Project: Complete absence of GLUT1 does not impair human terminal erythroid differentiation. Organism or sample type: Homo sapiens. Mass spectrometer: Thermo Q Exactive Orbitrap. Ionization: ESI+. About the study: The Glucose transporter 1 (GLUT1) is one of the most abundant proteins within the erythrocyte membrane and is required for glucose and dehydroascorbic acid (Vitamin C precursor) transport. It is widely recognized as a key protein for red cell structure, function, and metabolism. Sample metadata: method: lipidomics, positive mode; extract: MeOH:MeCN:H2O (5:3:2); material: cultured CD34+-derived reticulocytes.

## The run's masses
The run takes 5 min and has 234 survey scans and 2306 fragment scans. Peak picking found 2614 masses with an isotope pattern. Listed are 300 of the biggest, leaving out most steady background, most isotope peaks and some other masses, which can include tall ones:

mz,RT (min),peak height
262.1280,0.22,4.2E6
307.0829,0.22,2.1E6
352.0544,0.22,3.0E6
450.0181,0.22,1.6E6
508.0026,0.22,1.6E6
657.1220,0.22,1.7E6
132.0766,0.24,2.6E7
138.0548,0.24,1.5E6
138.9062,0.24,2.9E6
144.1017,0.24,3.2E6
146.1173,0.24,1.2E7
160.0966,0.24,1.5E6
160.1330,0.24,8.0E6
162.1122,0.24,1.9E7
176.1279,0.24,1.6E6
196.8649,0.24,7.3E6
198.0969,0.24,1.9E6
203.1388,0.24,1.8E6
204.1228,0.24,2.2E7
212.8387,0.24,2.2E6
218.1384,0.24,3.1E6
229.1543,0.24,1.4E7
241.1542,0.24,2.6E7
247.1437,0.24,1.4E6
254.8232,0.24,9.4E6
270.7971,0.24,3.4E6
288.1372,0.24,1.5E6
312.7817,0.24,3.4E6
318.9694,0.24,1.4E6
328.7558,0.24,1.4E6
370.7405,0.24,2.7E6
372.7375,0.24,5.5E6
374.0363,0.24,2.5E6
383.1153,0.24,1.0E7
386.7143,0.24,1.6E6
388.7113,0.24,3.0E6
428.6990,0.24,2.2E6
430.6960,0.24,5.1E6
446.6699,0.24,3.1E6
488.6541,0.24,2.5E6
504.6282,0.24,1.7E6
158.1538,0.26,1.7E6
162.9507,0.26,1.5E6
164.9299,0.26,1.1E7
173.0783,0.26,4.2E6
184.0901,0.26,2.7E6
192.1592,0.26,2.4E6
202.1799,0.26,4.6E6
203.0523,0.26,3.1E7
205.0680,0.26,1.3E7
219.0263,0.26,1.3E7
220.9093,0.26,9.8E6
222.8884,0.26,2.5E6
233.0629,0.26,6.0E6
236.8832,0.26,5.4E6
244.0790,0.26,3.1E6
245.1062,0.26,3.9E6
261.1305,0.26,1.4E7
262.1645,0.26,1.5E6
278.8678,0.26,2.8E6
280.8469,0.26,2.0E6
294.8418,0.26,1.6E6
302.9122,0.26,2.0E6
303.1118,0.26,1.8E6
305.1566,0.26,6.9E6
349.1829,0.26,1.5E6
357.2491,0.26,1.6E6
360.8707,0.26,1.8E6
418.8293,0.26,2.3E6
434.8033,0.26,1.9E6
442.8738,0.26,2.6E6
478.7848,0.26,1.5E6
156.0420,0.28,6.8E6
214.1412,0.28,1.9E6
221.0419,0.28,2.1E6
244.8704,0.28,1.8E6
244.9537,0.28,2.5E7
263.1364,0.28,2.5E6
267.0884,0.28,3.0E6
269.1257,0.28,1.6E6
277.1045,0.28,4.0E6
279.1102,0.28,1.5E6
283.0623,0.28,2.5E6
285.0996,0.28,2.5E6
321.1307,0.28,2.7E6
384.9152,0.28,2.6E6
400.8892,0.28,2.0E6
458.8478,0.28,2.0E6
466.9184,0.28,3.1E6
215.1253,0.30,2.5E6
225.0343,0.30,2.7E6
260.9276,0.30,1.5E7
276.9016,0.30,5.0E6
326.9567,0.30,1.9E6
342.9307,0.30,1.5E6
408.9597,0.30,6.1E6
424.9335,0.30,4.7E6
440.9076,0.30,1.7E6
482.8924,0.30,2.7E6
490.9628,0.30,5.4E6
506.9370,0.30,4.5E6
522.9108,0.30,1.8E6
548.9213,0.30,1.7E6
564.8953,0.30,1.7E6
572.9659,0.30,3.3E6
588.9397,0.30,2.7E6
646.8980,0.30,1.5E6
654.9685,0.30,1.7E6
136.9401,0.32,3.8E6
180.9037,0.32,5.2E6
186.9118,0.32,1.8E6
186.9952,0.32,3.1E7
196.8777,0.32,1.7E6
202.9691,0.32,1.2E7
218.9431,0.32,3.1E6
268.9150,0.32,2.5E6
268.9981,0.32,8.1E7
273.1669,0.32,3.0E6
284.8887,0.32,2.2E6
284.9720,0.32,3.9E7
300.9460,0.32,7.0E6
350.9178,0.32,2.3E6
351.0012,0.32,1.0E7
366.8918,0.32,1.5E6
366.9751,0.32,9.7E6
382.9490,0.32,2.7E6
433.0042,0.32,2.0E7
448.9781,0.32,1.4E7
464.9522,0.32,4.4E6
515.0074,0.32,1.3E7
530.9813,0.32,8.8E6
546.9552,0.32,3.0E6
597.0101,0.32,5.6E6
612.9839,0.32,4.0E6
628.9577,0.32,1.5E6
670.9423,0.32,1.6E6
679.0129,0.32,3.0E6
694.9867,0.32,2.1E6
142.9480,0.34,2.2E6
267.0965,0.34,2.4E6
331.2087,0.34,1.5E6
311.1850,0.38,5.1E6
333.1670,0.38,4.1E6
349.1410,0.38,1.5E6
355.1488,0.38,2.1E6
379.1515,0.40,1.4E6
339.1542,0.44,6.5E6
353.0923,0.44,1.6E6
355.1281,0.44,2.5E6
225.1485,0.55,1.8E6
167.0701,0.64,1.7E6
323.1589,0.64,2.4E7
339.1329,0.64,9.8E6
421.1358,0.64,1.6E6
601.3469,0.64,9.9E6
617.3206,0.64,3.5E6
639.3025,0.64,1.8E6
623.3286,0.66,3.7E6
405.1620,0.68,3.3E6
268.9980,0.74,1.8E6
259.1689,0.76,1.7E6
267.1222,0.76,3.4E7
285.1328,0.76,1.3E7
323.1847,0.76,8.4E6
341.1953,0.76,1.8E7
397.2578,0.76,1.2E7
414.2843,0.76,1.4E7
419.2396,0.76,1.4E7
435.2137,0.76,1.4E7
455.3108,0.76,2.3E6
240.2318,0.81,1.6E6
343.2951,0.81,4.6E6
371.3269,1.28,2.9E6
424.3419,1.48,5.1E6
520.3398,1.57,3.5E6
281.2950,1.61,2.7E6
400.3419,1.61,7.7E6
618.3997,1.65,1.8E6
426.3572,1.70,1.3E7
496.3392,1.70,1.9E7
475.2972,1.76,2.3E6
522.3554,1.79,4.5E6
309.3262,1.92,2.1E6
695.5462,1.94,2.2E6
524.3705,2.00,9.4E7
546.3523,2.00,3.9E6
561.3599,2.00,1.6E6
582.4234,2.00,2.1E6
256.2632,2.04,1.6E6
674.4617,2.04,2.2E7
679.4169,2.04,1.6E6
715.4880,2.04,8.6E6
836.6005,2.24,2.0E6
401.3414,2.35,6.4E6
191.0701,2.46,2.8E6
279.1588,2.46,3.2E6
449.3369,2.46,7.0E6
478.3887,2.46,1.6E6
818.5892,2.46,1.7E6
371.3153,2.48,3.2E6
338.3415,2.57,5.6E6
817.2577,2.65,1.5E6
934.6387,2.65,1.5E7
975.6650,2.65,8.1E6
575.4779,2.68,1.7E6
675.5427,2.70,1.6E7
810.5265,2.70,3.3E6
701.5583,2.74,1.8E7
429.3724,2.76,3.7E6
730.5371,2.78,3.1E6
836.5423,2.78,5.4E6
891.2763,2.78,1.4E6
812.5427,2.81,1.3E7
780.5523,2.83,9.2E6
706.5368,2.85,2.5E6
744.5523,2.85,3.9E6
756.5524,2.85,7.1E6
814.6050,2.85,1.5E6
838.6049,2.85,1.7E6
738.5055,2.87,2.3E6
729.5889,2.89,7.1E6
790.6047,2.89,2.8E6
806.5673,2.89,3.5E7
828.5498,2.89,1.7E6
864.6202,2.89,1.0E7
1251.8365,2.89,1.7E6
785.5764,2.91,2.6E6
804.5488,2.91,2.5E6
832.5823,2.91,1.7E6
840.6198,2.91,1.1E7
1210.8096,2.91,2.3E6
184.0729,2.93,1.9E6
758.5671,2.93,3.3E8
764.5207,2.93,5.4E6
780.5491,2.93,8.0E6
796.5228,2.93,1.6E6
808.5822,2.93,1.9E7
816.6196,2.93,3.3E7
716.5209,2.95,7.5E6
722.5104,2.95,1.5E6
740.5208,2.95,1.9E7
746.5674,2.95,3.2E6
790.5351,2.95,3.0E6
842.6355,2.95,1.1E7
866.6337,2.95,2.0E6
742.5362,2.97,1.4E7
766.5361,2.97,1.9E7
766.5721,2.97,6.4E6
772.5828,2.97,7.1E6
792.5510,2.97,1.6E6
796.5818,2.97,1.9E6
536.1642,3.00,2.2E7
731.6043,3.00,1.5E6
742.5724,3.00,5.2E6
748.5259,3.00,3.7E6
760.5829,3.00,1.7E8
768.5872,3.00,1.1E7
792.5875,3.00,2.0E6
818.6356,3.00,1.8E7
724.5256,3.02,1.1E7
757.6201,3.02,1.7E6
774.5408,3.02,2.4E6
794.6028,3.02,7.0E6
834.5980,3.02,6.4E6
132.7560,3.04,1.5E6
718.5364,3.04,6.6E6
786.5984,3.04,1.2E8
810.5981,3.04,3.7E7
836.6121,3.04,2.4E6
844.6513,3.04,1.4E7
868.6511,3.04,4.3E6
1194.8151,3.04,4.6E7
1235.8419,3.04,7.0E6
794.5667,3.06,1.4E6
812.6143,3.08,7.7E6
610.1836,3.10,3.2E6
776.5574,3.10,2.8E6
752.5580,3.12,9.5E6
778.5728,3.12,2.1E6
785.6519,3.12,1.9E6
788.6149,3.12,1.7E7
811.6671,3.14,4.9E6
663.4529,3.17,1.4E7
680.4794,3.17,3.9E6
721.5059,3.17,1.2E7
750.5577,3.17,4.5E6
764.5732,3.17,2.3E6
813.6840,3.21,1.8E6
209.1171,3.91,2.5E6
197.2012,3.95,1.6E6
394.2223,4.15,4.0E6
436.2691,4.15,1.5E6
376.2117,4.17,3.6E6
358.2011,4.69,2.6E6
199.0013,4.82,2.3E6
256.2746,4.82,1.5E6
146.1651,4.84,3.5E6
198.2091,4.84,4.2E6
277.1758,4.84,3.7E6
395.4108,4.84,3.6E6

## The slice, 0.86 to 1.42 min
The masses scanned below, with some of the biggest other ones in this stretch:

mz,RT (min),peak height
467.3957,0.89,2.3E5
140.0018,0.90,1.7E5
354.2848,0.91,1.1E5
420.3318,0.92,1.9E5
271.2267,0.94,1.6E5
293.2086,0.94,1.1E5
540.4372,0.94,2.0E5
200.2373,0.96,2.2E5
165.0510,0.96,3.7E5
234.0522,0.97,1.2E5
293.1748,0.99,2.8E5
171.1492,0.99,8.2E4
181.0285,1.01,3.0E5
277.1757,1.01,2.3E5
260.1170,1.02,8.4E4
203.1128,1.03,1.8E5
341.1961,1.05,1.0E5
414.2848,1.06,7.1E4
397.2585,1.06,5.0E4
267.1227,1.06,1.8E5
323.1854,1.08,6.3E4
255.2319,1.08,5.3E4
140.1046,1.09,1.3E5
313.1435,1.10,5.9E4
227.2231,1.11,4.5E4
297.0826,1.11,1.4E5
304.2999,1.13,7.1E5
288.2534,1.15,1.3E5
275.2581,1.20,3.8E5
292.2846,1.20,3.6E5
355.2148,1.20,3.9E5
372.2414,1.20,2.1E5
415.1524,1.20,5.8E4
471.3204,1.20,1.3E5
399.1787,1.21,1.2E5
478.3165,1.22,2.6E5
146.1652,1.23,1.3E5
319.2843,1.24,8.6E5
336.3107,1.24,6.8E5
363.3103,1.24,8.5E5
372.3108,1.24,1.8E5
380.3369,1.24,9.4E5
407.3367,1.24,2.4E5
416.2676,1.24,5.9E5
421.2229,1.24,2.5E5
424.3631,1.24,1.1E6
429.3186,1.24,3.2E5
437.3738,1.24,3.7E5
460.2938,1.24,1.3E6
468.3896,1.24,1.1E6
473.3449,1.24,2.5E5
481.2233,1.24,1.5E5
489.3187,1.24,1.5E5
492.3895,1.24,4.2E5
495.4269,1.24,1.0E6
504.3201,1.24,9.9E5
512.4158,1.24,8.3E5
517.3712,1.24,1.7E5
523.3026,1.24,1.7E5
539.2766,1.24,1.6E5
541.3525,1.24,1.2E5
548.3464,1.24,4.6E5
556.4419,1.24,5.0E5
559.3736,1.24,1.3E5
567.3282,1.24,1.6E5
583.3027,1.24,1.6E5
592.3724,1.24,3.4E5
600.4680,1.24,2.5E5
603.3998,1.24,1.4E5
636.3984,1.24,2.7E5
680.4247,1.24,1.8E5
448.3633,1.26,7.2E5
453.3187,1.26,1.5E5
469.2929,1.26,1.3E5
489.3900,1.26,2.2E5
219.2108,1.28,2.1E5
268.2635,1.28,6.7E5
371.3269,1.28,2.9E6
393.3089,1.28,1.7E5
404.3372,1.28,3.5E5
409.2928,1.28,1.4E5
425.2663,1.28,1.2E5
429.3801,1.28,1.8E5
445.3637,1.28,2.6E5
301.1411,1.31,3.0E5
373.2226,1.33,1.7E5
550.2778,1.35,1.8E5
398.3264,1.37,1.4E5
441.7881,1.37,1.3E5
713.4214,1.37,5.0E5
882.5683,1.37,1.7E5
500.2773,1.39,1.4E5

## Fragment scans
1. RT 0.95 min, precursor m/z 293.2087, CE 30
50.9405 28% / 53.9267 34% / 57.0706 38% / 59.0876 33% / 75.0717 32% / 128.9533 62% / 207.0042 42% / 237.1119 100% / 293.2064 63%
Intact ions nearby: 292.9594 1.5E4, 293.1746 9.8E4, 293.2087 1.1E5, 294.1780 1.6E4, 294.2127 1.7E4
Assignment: Tentative composition C16H30NaO3+. This ion alone may not settle the call. The spectrum may be mixed.

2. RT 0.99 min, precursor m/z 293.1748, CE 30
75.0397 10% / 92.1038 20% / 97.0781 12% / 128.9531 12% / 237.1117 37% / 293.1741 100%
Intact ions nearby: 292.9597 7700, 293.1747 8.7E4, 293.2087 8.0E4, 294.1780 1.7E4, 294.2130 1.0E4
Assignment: Tentative composition C17H25O4+. The spectrum may be mixed.

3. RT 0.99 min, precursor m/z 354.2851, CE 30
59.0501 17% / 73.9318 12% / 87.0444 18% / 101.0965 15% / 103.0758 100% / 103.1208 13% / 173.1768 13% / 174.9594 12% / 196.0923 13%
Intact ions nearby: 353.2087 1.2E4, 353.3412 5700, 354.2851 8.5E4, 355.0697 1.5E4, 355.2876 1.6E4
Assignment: Likely formula C17H36O6 ([M+NH4]+, ion C17H40NO6+). Likely class: Organooxygen compounds.
Fragment ions: 59.0501 C3H7O+; 87.0444 C4H7O2+; 101.0965 C6H13O+; 103.0758 C5H11O2+
Chance of each structure for C17H36O6 [M+NH4]+: CCCCOCCOCCOCOCCOCCOCCCC, p=26%; not listed, p=74%

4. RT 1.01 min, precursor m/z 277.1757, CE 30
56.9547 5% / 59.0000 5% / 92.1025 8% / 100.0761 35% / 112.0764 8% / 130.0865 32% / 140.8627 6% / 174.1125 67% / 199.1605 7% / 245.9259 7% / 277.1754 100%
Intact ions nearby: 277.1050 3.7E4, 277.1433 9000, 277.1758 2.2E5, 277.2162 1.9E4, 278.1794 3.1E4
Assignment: Tentative composition C12H25N2O5+.
Fragment ions: 100.0761 C5H10NO+; 112.0764 C6H10NO+; 130.0865 C6H12NO2+; 174.1125 C8H16NO3+; 277.1754 C12H25N2O5+ precursor

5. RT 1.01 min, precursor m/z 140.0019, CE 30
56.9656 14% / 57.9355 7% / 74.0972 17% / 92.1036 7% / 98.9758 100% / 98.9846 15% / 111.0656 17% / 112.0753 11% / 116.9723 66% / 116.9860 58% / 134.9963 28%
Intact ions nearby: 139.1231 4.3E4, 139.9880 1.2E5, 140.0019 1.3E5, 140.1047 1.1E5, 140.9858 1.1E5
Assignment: Likely inorganic or metal-containing ion. This scan alone may not settle the call. The spectrum may be mixed.

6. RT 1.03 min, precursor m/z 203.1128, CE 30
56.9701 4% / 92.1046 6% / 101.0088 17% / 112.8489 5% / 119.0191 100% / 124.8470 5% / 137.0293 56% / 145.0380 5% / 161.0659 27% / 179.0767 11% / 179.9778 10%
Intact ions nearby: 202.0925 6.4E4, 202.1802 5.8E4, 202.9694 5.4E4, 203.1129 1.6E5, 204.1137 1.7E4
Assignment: Likely magnesium adduct ion: MgC8H19O4+.

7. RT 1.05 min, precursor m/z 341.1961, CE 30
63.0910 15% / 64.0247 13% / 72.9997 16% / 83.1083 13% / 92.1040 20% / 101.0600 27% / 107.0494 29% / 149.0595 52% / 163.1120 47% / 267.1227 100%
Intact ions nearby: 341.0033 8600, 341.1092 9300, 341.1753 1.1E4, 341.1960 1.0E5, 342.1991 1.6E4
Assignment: Likely formula C18H28O6 ([M+H]+, ion C18H29O6+). Likely class: Benzene and substituted derivatives. This scan alone may not settle the call.
Fragment ions: 101.0600 C5H9O2+; 107.0494 C7H7O+; 149.0595 C9H9O2+; 163.1120 C11H15O+; 267.1227 C14H19O5+
Chance of each structure for C18H28O6 [M+H]+: CC(C)(C)c1cc(CCC(=O)OCC(CO)(CO)CO)ccc1O (in silico), p=19%; not listed, p=81%

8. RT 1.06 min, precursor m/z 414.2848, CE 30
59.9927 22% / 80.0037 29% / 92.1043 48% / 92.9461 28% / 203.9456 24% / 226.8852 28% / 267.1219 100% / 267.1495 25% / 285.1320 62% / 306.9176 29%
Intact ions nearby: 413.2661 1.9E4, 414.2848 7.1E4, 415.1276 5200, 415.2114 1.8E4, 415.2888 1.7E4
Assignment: Tentative composition C22H40NO6+. This ion alone may not settle the call. Much of the strong signal is not assigned to this ion.

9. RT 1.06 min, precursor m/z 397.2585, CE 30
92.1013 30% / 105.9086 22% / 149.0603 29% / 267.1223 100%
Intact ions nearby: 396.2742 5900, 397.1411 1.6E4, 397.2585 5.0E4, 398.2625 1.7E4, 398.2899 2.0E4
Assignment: Tentative composition C22H37O6+.

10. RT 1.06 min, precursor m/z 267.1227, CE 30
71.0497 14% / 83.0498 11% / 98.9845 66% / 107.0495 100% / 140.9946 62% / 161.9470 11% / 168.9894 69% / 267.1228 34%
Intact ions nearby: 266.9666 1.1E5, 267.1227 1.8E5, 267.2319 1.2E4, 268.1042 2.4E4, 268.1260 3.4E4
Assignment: Tentative composition C14H19O5+. Possibly formed in the source. Much of the strong signal is not assigned to this ion.

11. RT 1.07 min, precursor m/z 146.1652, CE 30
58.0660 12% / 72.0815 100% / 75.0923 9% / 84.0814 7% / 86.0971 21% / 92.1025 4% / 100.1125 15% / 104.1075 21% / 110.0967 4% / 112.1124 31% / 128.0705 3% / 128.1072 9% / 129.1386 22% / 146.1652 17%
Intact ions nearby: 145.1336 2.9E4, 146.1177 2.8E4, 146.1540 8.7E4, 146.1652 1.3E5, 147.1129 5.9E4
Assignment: Tentatively spermidine, NCCCCNCCCN (C7H19N3, [M+H]+). Likely class: Organonitrogen compounds. The spectrum may be mixed.
Fragment ions: 58.0660 C3H8N+; 72.0815 C4H10N+; 75.0923 C3H11N2+; 86.0971 C5H12N+; 100.1125 C6H14N+; 129.1386 C7H17N2+; 146.1652 C7H20N3+ precursor
Chance of each structure for C7H19N3 [M+H]+: spermidine, NCCCCNCCCN, p=59%; not listed, p=41%

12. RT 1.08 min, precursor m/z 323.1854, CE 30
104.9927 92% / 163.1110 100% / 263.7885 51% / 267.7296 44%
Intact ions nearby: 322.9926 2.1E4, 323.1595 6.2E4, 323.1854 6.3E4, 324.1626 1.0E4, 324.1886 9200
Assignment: Tentative composition C18H27O5+. This ion alone may not settle the call. The spectrum may be mixed.

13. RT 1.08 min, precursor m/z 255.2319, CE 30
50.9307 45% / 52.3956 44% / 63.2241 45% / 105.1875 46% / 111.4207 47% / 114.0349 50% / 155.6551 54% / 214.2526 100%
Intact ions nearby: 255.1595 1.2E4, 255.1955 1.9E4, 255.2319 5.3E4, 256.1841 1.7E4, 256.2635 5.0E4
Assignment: Tentative composition C16H31O2+. Much of the strong signal is not assigned to this ion.

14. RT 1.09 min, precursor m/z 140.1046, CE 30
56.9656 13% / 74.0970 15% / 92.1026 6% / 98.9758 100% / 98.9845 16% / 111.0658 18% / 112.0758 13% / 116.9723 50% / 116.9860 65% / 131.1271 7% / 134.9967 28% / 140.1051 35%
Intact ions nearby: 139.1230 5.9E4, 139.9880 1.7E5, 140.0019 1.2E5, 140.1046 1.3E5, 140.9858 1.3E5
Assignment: No annotation. The spectrum may be mixed.

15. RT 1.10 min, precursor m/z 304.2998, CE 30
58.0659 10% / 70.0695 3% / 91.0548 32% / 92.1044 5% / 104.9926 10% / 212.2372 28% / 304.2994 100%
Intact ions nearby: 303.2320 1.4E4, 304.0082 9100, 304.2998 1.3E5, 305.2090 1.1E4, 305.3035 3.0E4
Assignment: [M]+ of C21H38N: Benzododecinium, CCCCCCCCCCCC[N+](C)(C)Cc1ccccc1, or an isomer much like it. Likely class: Benzene and substituted derivatives.
Fragment ions: 58.0659 C3H8N+; 91.0548 C7H7+; 212.2372 C14H30N+; 304.2994 C21H38N+ precursor

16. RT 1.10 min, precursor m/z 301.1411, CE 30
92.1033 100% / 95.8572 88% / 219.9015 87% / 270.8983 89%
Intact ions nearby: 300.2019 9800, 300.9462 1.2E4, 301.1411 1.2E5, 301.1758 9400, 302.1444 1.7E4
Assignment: Tentative composition C16H22NaO4+. Much of the strong signal is not assigned to this ion.

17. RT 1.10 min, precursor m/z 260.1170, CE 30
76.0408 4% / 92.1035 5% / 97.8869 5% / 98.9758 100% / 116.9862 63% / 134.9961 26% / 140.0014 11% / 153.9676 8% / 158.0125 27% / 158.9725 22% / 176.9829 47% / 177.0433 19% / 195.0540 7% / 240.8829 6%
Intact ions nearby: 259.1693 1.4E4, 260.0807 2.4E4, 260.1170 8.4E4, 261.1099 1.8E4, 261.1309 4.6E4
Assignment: Likely calcium adduct ion: CaC10H22NO4+.

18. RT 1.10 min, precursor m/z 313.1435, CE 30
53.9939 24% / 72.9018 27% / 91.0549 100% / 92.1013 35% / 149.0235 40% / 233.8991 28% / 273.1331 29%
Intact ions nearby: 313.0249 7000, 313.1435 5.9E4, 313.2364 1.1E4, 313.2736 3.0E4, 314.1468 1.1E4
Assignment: [M+H]+ of C19H20O4; a weak lead is Benzyl butyl phthalate, CCCCOC(=O)c1ccccc1C(=O)OCc1ccccc1 or something close to it. Much of the strong signal is not assigned to this ion.

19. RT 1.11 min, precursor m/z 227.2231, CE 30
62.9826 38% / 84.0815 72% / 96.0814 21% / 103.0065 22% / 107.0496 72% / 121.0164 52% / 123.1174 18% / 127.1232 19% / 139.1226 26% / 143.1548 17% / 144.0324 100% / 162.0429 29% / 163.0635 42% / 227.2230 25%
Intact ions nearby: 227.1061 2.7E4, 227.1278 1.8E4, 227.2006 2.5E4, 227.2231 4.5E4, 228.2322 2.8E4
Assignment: Tentative composition C12H27N4+. Much of the strong signal is not assigned to this ion. The spectrum may be mixed.

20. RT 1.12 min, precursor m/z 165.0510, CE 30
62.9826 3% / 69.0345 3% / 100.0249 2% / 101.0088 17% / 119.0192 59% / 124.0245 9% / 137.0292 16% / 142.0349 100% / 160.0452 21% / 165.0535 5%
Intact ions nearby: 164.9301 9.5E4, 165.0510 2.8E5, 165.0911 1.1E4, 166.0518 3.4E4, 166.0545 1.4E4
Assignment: Likely magnesium adduct ion: MgC6H9N2O2+.

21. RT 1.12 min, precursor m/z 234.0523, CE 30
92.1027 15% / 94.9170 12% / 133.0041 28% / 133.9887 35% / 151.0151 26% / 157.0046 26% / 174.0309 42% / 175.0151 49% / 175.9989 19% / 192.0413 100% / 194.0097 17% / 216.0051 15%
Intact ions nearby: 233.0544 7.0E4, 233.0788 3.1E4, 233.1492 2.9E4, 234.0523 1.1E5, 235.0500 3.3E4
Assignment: Losses from the precursor: C2H2O to 192.0413, C2H4O2 to 174.0309.

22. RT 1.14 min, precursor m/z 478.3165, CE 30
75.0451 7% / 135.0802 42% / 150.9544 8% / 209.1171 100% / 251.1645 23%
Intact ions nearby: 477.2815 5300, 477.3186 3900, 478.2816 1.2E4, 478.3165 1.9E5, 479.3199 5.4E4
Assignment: Tentatively CC(C)OCC(O)COc1ccc(C(C)(C)c2ccc(OCC(O)COC(C)C)cc2)cc1 (C27H40O6, [M+NH4]+). Likely class: Benzene and substituted derivatives.
Fragment ions: 75.0451 C3H7O2+; 135.0802 C9H11O+; 209.1171 C12H17O3+; 251.1645 C15H23O3+
Chance of each structure for C27H40O6 [M+NH4]+: CC(C)OCC(O)COc1ccc(C(C)(C)c2ccc(OCC(O)COC(C)C)cc2)cc1, p=60%; not listed, p=40%

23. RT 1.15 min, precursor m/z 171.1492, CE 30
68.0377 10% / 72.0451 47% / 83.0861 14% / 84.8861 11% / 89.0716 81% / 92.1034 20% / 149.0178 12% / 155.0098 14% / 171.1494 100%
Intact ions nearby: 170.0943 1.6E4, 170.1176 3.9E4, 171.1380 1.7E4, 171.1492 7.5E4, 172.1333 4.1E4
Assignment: Tentatively 3-Cyclohexyl-1,1-dimethylurea, CN(C)C(=O)NC1CCCCC1 (C9H18N2O, [M+H]+).
Fragment ions: 72.0451 C3H6NO+; 83.0861 C6H11+; 89.0716 C3H9N2O+; 171.1494 C9H19N2O+ precursor
Chance of each structure for C9H18N2O [M+H]+: 3-Cyclohexyl-1,1-dimethylurea, CN(C)C(=O)NC1CCCCC1, p=52%; not listed, p=48%

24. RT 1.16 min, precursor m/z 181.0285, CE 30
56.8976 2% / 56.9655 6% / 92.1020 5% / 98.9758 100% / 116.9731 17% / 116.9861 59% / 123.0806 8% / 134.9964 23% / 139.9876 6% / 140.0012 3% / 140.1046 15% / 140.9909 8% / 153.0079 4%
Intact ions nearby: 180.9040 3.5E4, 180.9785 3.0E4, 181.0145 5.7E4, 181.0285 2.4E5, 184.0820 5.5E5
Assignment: Likely inorganic or metal-containing ion.

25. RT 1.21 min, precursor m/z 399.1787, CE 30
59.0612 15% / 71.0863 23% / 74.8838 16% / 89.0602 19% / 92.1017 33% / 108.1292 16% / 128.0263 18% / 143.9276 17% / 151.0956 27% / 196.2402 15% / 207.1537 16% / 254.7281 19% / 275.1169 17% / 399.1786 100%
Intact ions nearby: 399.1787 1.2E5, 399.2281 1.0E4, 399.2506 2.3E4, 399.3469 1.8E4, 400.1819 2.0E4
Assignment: Tentative composition C21H28NaO6+. This ion alone may not settle the call.

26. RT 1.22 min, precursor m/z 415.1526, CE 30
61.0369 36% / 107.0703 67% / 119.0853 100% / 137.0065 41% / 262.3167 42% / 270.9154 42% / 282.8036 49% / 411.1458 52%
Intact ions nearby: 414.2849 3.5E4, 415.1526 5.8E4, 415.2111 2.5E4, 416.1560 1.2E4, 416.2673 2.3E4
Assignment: Tentative composition C21H28KO6+. This ion alone may not settle the call. Much of the strong signal is not assigned to this ion.

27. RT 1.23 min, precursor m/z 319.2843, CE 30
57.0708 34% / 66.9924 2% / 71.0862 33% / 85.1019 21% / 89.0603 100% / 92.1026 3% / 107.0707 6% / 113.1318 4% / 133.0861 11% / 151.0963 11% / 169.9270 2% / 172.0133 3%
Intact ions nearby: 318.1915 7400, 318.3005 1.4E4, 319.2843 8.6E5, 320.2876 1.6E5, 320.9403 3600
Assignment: Level 2: Triethylene Glycol Monododecyl Ether | C18H38O4 | [M+H]+ | CCCCCCCCCCCCOCCOCCOCCO The spectrum does not place double bonds or branches.
Fragment ions: 57.0708 C4H9+; 71.0862 C5H11+; 85.1019 C6H13+; 107.0707 C4H11O3+; 151.0963 C6H15O4+

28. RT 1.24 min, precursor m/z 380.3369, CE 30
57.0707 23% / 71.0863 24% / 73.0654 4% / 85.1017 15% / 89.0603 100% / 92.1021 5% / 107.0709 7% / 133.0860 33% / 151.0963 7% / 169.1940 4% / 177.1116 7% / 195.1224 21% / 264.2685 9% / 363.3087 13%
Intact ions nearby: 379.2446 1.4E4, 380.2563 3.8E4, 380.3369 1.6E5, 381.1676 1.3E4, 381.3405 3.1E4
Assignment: Likely 3,6,9,12-Tetraoxatetracosan-1-ol, CCCCCCCCCCCCOCCOCCOCCOCCO or a close isomer (C20H42O5, [M+NH4]+). Likely class: Organooxygen compounds.
Fragment ions: 57.0707 C4H9+; 71.0863 C5H11+; 85.1017 C6H13+; 107.0709 C4H11O3+; 151.0963 C6H15O4+; 195.1224 C8H19O5+; 264.2685 C18H34N+

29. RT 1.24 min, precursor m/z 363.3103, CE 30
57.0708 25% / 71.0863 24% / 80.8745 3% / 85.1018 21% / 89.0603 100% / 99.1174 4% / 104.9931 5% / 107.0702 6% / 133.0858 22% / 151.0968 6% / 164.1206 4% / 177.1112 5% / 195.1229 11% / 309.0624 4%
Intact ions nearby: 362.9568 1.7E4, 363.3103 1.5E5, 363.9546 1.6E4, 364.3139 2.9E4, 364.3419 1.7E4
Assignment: Comes out with scan 28, and together they fit one molecule, C20H42O5, as [M+NH4]+ there and [M+H]+ here. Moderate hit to 3,6,9,12-Tetraoxatetracosan-1-ol, CCCCCCCCCCCCOCCOCCOCCOCCO; C20H42O5 as [M+H]+. The formula is firmer than the structure. Chain, branch and double-bond positions are not determined.
Fragment ions: 57.0708 C4H9+; 71.0863 C5H11+; 85.1018 C6H13+; 99.1174 C7H15+; 107.0702 C4H11O3+; 151.0968 C6H15O4+; 195.1229 C8H19O5+

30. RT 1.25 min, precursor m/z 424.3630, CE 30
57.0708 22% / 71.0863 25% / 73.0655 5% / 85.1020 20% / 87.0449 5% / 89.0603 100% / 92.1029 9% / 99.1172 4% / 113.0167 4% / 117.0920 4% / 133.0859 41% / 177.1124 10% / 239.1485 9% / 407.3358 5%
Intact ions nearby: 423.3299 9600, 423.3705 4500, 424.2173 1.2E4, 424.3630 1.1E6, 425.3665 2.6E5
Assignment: [M+NH4]+ of C22H46O6; a weak lead is Laureth-5, CCCCCCCCCCCCOCCOCCOCCOCCOCCO or something close to it. Likely class: Organooxygen compounds.
Fragment ions: 57.0708 C4H9+; 71.0863 C5H11+; 73.0655 C4H9O+; 85.1020 C6H13+; 87.0449 C4H7O2+

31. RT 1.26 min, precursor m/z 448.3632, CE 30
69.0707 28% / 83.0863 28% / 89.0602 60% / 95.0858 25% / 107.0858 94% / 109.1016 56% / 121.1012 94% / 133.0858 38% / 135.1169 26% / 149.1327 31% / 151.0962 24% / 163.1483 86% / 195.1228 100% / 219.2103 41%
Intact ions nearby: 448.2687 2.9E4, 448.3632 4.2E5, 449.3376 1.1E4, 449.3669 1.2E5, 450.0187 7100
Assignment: Likely formula C24H46O6 ([M+NH4]+, ion C24H50NO6+).
Fragment ions: 69.0707 C5H9+; 83.0863 C6H11+; 95.0858 C7H11+; 107.0858 C8H11+; 109.1016 C8H13+; 121.1012 C9H13+; 135.1169 C10H15+; 149.1327 C11H17+; 151.0962 C6H15O4+; 163.1483 C12H19+; 195.1228 C8H19O5+

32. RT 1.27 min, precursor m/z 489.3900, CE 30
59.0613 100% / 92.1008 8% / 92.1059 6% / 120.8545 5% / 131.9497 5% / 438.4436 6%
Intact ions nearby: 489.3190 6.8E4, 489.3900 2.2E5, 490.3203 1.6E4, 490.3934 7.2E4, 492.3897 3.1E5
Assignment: Composition C26H53N2O6+; not identified further. This ion alone may not settle the call.
Fragment ions: 59.0613 C2H7N2+

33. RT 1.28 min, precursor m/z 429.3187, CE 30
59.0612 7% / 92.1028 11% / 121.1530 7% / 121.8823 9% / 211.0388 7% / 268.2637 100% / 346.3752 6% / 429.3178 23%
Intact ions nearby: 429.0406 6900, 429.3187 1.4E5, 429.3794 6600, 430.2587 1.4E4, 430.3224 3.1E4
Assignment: Appears at about the same time as scan 30, and the two masses fit one molecule, C22H46O6, as [M+NH4]+ there and [M+Na]+ here. The ion is then C22H46NaO6+.

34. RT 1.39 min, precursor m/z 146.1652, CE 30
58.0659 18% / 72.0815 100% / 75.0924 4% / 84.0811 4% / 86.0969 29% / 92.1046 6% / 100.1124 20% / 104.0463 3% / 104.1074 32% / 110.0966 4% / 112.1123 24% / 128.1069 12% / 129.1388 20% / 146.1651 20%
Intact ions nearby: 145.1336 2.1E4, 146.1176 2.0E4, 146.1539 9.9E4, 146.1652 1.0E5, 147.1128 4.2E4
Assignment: Tentatively spermidine, NCCCCNCCCN (C7H19N3, [M+H]+). Likely class: Organonitrogen compounds. The spectrum may be mixed.
Fragment ions: 58.0659 C3H8N+; 72.0815 C4H10N+; 86.0969 C5H12N+; 100.1124 C6H14N+; 129.1388 C7H17N2+; 146.1651 C7H20N3+ precursor
Chance of each structure for C7H19N3 [M+H]+: spermidine, NCCCCNCCCN, p=58%; not listed, p=42%

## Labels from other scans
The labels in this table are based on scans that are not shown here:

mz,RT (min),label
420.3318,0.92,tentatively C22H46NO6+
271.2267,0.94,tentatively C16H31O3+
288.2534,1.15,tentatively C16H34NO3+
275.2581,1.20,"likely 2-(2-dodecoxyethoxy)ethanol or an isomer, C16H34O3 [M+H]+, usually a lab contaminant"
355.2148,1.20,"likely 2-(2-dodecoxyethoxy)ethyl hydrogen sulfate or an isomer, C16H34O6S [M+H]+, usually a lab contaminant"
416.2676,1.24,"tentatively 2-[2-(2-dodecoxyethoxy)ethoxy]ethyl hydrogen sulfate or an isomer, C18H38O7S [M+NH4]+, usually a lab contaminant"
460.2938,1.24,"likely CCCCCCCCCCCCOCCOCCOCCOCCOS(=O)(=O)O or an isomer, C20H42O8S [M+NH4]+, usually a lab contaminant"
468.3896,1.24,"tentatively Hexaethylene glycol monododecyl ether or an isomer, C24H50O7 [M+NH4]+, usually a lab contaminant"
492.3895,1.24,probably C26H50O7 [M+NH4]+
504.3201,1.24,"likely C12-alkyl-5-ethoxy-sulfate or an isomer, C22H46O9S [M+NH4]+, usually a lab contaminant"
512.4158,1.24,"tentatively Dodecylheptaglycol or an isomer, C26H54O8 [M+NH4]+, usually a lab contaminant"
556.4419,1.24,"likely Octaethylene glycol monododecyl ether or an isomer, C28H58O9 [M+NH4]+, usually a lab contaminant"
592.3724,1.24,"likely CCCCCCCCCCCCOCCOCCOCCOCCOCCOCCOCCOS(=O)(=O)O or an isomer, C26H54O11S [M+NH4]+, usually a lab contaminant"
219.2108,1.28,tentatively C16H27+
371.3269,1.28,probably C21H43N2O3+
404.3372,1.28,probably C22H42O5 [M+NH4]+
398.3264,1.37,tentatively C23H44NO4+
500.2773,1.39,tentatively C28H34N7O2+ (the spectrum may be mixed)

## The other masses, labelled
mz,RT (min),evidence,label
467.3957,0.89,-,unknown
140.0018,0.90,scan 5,probably an inorganic or metal-containing ion
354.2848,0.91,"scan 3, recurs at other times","probably C17H36O6 [M+NH4]+ (perhaps background, or a peak's tail)"
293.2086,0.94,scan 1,tentatively C16H30NaO3+ (the spectrum may be mixed)
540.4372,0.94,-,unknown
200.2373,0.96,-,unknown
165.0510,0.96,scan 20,probably a magnesium adduct ion
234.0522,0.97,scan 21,unknown
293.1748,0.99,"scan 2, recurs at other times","tentatively C17H25O4+ (the spectrum may be mixed) (perhaps background, or a peak's tail)"
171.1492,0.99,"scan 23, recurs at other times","tentatively 3-Cyclohexyl-1,1-dimethylurea, C9H18N2O [M+H]+ (perhaps background, or a peak's tail)"
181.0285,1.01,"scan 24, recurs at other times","probably an inorganic or metal-containing ion (perhaps background, or a peak's tail)"
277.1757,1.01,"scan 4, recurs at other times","tentatively C12H25N2O5+ (perhaps background, or a peak's tail)"
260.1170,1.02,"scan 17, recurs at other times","probably a calcium adduct ion (perhaps background, or a peak's tail)"
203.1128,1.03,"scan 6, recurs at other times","probably a magnesium adduct ion (perhaps background, or a peak's tail)"
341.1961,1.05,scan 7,probably C18H28O6 [M+H]+
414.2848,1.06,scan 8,tentatively C22H40NO6+ (the spectrum may be mixed)
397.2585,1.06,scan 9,tentatively C22H37O6+
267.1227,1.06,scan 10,tentatively C14H19O5+ (the spectrum may be mixed)
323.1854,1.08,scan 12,tentatively C18H27O5+ (the spectrum may be mixed)
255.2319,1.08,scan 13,tentatively C16H31O2+ (the spectrum may be mixed)
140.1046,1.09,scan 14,unknown
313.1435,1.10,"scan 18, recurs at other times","tentatively Benzyl butyl phthalate or an isomer, C19H20O4 [M+H]+ (the spectrum may be mixed), usually a lab contaminant (perhaps background, or a peak's tail)"
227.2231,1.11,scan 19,tentatively C12H27N4+ (the spectrum may be mixed)
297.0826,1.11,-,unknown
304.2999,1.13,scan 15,"Benzododecinium or an isomer, C21H38N [M]+, usually a lab contaminant"
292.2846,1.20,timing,"probably [M+NH4]+ of the molecule that gives 275.2581 (likely 2-(2-dodecoxyethoxy)ethanol or an isomer), usually a lab contaminant"
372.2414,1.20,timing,"probably [M+NH4]+ of the molecule that gives 355.2148 (likely 2-(2-dodecoxyethoxy)ethyl hydrogen sulfate or an isomer), usually a lab contaminant"
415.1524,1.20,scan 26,tentatively C21H28KO6+ (the spectrum may be mixed)
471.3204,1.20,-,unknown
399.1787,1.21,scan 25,tentatively C21H28NaO6+
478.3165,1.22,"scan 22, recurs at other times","tentatively CC(C)OCC(O)COc1ccc(C(C)(C)c2ccc(OCC(O)COC(C)C)cc2)cc1, C27H40O6 [M+NH4]+, usually a lab contaminant (perhaps background, or a peak's tail)"
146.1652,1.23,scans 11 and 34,"tentatively spermidine, C7H19N3 [M+H]+ (the spectrum may be mixed)"
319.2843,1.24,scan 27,"putatively Triethylene Glycol Monododecyl Ether or an isomer, C18H38O4 [M+H]+, usually a lab contaminant"
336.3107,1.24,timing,"probably [M+NH4]+ of the molecule that gives 319.2843 (putatively Triethylene Glycol Monododecyl Ether or an isomer), usually a lab contaminant"
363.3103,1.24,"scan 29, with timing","probably [M+H]+ of the molecule that gives 380.3369 (likely 3,6,9,12-Tetraoxatetracosan-1-ol or an isomer), usually a lab contaminant"
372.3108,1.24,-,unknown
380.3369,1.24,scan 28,"likely 3,6,9,12-Tetraoxatetracosan-1-ol or an isomer, C20H42O5 [M+NH4]+, usually a lab contaminant"
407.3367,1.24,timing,"probably [M+H]+ of the molecule that gives 424.3631 (tentatively Laureth-5 or an isomer), usually a lab contaminant"
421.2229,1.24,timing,"probably [M+Na]+ of the molecule that gives 416.2676 (C18H38O7S), usually a lab contaminant"
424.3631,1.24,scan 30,"tentatively Laureth-5 or an isomer, C22H46O6 [M+NH4]+, usually a lab contaminant"
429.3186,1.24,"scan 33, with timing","probably [M+Na]+ of the molecule that gives 424.3631 (tentatively Laureth-5 or an isomer), usually a lab contaminant"
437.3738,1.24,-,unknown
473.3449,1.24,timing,"probably [M+Na]+ of the molecule that gives 468.3896 (tentatively Hexaethylene glycol monododecyl ether or an isomer), usually a lab contaminant"
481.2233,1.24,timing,"probably [M+K]+ of the molecule that gives 460.2938 (likely CCCCCCCCCCCCOCCOCCOCCOCCOS(=O)(=O)O or an isomer), usually a lab contaminant"
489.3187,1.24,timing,"probably [M+K]+ of the molecule that gives 468.3896 (tentatively Hexaethylene glycol monododecyl ether or an isomer), usually a lab contaminant"
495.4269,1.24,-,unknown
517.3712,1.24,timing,"probably [M+Na]+ of the molecule that gives 512.4158 (tentatively Dodecylheptaglycol or an isomer), usually a lab contaminant"
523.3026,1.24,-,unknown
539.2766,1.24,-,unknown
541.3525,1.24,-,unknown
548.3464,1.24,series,"probably an ethoxylated polymer, one of a series 44.026 Da apart in neutral mass"
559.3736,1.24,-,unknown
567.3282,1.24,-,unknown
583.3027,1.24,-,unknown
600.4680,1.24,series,"probably an ethoxylated polymer, one of a series 44.026 Da apart in neutral mass"
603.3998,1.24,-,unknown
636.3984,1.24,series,"probably an ethoxylated polymer, one of a series 44.026 Da apart in neutral mass"
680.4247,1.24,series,"probably an ethoxylated polymer, one of a series 44.026 Da apart in neutral mass"
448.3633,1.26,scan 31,probably C24H46O6 [M+NH4]+
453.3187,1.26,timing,probably [M+Na]+ of the molecule that gives 448.3633 (C24H46O6)
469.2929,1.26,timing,probably [M+K]+ of the molecule that gives 448.3633 (C24H46O6)
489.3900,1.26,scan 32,probably C26H53N2O6+
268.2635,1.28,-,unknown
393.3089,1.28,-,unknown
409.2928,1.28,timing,probably [M+Na]+ of the molecule that gives 404.3372 (C22H42O5)
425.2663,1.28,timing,probably [M+K]+ of the molecule that gives 404.3372 (C22H42O5)
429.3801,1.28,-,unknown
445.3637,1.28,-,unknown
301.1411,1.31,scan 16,tentatively C16H22NaO4+ (the spectrum may be mixed)
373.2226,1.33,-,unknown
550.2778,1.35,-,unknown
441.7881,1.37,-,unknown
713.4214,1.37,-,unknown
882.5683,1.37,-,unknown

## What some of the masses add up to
- At 1.20 min, 2 masses probably come from one molecule, likely 2-(2-dodecoxyethoxy)ethyl hydrogen sulfate or an isomer (C16H34O6S), usually a lab contaminant: 355.2148 [M+H]+ and 372.2414 [M+NH4]+.
- At 1.20 min, 2 masses probably come from one molecule, likely 2-(2-dodecoxyethoxy)ethanol or an isomer (C16H34O3), usually a lab contaminant: 275.2581 [M+H]+ and 292.2846 [M+NH4]+.
- At 1.24 min, 2 masses probably come from one molecule, likely 3,6,9,12-Tetraoxatetracosan-1-ol or an isomer (C20H42O5), usually a lab contaminant: 380.3369 [M+NH4]+ and 363.3103 [M+H]+.
- At 1.24 min, 2 masses probably come from one molecule, putatively Triethylene Glycol Monododecyl Ether or an isomer (C18H38O4), usually a lab contaminant: 319.2843 [M+H]+ and 336.3107 [M+NH4]+.
- At 1.24 min, 2 masses probably come from one molecule, likely CCCCCCCCCCCCOCCOCCOCCOCCOS(=O)(=O)O or an isomer (C20H42O8S), usually a lab contaminant: 460.2938 [M+NH4]+ and 481.2233 [M+K]+.
- At 1.24 min, 3 masses probably come from one molecule, tentatively Laureth-5 or an isomer (C22H46O6), usually a lab contaminant: 424.3631 [M+NH4]+, 407.3367 [M+H]+ and 429.3186 [M+Na]+.
- At 1.24 min, 3 masses probably come from one molecule, tentatively Hexaethylene glycol monododecyl ether or an isomer (C24H50O7), usually a lab contaminant: 468.3896 [M+NH4]+, 473.3449 [M+Na]+ and 489.3187 [M+K]+.
- At 1.24 min, 2 masses probably come from one molecule, tentatively Dodecylheptaglycol or an isomer (C26H54O8), usually a lab contaminant: 512.4158 [M+NH4]+ and 517.3712 [M+Na]+.
- At 1.24 min, 2 masses probably come from one molecule, tentatively 2-[2-(2-dodecoxyethoxy)ethoxy]ethyl hydrogen sulfate or an isomer (C18H38O7S), usually a lab contaminant: 416.2676 [M+NH4]+ and 421.2229 [M+Na]+.
- At 1.26 min, 3 masses probably come from one molecule, C24H46O6: 448.3633 [M+NH4]+, 453.3187 [M+Na]+ and 469.2929 [M+K]+.
- At 1.28 min, 3 masses probably come from one molecule, C22H42O5: 404.3372 [M+NH4]+, 409.2928 [M+Na]+ and 425.2663 [M+K]+.